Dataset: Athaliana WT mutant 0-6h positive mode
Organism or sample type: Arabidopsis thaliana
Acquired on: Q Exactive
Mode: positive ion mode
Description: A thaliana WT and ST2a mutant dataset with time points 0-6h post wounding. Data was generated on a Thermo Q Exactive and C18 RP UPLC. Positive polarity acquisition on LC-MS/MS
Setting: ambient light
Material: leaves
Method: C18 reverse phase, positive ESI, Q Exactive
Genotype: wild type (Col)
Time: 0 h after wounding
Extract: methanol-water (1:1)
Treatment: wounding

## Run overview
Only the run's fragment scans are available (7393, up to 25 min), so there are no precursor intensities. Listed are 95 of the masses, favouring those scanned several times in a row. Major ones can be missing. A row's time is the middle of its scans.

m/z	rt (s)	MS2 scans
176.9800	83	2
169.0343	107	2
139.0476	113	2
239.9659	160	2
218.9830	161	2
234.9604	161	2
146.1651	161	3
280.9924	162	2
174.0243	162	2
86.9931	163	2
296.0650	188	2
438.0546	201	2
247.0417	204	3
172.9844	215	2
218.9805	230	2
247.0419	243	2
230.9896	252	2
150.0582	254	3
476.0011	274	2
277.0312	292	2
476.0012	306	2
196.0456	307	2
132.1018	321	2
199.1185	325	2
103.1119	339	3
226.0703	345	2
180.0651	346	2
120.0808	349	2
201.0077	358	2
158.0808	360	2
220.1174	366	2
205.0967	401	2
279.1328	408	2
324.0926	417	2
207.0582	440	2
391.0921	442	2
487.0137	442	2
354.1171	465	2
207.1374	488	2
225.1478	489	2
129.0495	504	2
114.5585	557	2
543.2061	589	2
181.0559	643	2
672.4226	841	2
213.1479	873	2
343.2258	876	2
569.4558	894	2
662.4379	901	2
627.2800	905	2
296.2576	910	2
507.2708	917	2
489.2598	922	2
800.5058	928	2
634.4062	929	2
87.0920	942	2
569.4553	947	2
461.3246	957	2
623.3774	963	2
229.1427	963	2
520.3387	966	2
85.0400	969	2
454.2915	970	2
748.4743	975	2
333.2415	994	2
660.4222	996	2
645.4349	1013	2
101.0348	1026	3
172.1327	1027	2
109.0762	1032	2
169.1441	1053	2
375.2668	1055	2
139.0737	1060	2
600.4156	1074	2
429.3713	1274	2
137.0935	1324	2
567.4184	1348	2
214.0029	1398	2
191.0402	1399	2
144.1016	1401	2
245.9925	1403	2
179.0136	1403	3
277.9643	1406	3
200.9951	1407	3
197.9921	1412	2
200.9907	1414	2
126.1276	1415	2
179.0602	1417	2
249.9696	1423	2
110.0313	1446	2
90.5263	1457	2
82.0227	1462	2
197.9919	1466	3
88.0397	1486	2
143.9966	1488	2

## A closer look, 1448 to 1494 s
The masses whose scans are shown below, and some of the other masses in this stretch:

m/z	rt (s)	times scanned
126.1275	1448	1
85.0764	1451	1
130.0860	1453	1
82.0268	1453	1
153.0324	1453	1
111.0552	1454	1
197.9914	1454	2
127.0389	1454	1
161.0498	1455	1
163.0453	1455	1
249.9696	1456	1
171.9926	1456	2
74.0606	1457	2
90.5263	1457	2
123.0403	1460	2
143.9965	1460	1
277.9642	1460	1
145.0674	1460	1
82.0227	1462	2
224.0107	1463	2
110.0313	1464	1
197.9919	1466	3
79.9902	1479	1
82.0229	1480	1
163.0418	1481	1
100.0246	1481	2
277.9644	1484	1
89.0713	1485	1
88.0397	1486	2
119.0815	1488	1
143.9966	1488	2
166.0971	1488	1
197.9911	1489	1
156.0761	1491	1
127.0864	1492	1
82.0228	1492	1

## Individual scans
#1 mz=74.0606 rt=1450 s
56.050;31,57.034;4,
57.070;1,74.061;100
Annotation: Best ion formula, uncertain: C3H8NO+. Confidence 0.89.
Peak formulas, by exact mass: 56.050 = C3H6N+ (loss of H2O); 57.034 = C3H5O+ (loss of NH3); 74.061 = precursor
Ranked candidates for C3H7NO [M+H]+: 15% 2-aminoprop-2-en-1-ol, C=C(N)CO; 11% N-Methylacetamide, CNC(C)=O; 9% Propanamide, CCC(N)=O; 8% 3-aminoprop-2-en-1-ol, NC=CCO; 7% Aminoacetone, CC(=O)CN; 50% not listed

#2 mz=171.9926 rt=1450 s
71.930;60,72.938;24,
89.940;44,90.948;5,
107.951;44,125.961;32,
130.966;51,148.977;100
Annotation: Likely inorganic or metal-containing ion. Confidence 0.80.

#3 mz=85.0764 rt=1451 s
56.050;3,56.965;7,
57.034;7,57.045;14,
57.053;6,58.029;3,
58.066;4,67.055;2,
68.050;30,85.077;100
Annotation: C4H9N2+; most likely C4H8N2 as [M+H]+. No structure assigned. Confidence 0.70.
Peak formulas, by exact mass: 56.050 = C3H6N+ (loss of CH3N); 57.045 = C2H5N2+ (loss of C2H4); 58.066 = C3H8N+ (loss of HCN); 68.050 = C4H6N+ (loss of NH3); 85.077 = precursor

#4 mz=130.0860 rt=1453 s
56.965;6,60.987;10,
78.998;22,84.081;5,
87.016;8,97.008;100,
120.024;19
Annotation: Best ion formula, uncertain: C6H12NO2+. Much of the strong signal is not assigned to this ion.

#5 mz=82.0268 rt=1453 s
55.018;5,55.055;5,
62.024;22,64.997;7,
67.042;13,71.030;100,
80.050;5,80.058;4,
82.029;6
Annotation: No formula scored well. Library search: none.

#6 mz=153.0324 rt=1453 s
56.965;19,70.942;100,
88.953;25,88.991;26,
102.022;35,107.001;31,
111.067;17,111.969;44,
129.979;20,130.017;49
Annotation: No formula scored well. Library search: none.

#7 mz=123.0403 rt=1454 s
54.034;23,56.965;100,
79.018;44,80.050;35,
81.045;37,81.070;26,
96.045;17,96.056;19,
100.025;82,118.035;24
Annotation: Probably not a sample metabolite as such: magnesium adduct ion, MgC4H7N2O+. A better scan would help confirm this. Confidence 0.87.

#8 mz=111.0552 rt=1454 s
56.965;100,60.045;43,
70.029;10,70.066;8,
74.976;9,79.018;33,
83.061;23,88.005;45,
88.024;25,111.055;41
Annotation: Best ion formula, uncertain: C5H7N2O+. A better scan would help confirm this.

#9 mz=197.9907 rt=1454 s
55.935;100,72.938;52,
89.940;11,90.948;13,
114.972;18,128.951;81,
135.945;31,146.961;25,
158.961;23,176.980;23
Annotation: Likely inorganic or metal-containing ion. Confidence 0.80.

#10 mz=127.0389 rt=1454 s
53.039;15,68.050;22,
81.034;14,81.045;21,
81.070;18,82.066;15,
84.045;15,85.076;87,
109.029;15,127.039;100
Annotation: The ion is C6H7O3+. Much of the strong signal is not assigned to this ion.

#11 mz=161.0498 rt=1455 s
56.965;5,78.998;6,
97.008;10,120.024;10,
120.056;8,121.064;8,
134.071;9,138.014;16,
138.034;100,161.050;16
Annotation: No formula scored well. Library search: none.

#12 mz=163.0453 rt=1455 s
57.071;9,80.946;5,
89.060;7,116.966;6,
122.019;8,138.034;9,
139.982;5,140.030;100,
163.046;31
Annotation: No formula scored well. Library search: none.

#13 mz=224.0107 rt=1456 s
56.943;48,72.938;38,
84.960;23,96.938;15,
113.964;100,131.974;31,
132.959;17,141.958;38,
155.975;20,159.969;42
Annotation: Likely inorganic or metal-containing ion. Confidence 0.80.

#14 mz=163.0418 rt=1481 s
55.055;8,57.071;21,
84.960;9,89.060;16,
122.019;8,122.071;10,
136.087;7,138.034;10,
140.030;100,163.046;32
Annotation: Low-mass fragments fit 89.060 C4H9O2+, 57.071 C4H9+, 55.055 C4H7+. Commonly read as 89.060 (polyethylene glycol unit), though other structures fit. No formula scored well. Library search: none.

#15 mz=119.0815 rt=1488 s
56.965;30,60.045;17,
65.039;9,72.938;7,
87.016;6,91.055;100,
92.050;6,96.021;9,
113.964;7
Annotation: Best ion formula, uncertain: C4H11N2O2+. Much of the strong signal is not assigned to this ion.

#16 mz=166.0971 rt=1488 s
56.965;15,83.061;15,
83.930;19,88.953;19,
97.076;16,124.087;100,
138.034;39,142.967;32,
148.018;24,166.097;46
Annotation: C8H12N3O+; most likely C8H11N3O as [M+H]+. No structure assigned. Confidence 0.82.
Peak formulas, by exact mass: 83.061 = C4H7N2+ (loss of C4H5NO); 97.076 = C5H9N2+ (loss of C3H3NO); 124.087 = C6H10N3+ (loss of C2H2O); 166.097 = precursor
Ranked candidates for C8H11N3O [M+H]+: 8% CC(=O)Nc1nc(N)ccc1C (in silico); 4% CC(=O)Nc1ccc(C)c(N)n1 (in silico); 4% CC(=O)Nc1cc(C)cc(N)n1 (in silico); 84% not listed

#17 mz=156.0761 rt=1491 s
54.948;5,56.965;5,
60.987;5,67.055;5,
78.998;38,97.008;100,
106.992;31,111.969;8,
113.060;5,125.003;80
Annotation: Best ion formula, uncertain: C6H10N3O2+. A better scan would help confirm this. Much of the strong signal is not assigned to this ion.

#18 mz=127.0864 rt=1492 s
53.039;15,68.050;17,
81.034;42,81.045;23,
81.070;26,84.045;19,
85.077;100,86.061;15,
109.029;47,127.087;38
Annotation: C6H11N2O+; most likely C6H10N2O as [M+H]+. No structure assigned. Confidence 0.81.
Peak formulas, by exact mass: 53.039 = C4H5+ (loss of C2H6N2O); 68.050 = C4H6N+ (loss of C2H5NO); 81.034 = C5H5O+ (loss of CH6N2); 81.045 = C4H5N2+ (loss of C2H6O); 84.045 = C4H6NO+ (loss of C2H5N); 85.077 = C4H9N2+ (loss of C2H2O); 86.061 = C4H8NO+ (loss of C2H3N); 127.087 = precursor

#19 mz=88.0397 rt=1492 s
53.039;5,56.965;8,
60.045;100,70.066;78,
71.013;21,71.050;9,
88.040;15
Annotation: C3H6NO2+; most likely C3H5NO2 as [M+H]+. No structure assigned. Confidence 0.86.
Peak formulas, by exact mass: 60.045 = C2H6NO+ (loss of CO); 71.013 = C3H3O2+ (loss of NH3); 88.040 = precursor
Ranked candidates for C3H5NO2 [M+H]+: 14% Dehydroalanine, C=C(N)C(=O)O; 14% 2-Oxazolidinone, O=C1NCCO1; 12% Pyruvamide, CC(=O)C(N)=O; 6% 2-iminiopropanoate, CC(=N)C(=O)O; 3% 3-hydroxy-3-methylaziridin-2-one, CC1(O)NC1=O; 51% not listed

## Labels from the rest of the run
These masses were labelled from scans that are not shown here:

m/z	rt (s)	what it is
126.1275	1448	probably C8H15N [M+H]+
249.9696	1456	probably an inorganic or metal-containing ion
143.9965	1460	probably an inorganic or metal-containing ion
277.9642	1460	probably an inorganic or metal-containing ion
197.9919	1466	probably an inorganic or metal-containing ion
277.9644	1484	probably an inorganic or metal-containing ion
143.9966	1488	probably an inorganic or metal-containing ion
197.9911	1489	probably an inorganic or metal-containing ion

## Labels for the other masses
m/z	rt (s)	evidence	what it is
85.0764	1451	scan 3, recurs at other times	probably C4H8N2 [M+H]+ (perhaps background, or a peak's tail)
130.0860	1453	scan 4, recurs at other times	tentatively C6H12NO2+ (the spectrum may be mixed) (perhaps background, or a peak's tail)
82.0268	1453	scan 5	unknown
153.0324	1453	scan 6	unknown
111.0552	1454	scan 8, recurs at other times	tentatively C5H7N2O+ (perhaps background, or a peak's tail)
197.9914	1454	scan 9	probably an inorganic or metal-containing ion
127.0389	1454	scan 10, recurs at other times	probably C6H7O3+ (the spectrum may be mixed) (perhaps background, or a peak's tail)
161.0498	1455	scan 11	unknown
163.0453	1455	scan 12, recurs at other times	unknown (perhaps background, or a peak's tail)
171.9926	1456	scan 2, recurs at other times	probably an inorganic or metal-containing ion (perhaps background, or a peak's tail)
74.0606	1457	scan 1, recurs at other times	tentatively C3H8NO+ (perhaps background, or a peak's tail)
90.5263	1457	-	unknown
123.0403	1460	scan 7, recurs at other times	probably a magnesium adduct ion (perhaps background, or a peak's tail)
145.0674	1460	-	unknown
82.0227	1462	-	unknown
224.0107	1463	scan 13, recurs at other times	probably an inorganic or metal-containing ion (perhaps background, or a peak's tail)
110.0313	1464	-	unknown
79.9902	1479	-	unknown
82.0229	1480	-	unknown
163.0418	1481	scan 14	unknown
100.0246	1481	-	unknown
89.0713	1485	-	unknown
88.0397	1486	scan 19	probably C3H5NO2 [M+H]+
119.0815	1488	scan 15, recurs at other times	tentatively C4H11N2O2+ (the spectrum may be mixed) (perhaps background, or a peak's tail)
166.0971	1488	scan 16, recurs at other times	probably C8H11N3O [M+H]+ (perhaps background, or a peak's tail)
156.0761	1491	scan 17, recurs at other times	tentatively C6H10N3O2+ (the spectrum may be mixed) (perhaps background, or a peak's tail)
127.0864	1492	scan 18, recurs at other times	probably C6H10N2O [M+H]+ (perhaps background, or a peak's tail)
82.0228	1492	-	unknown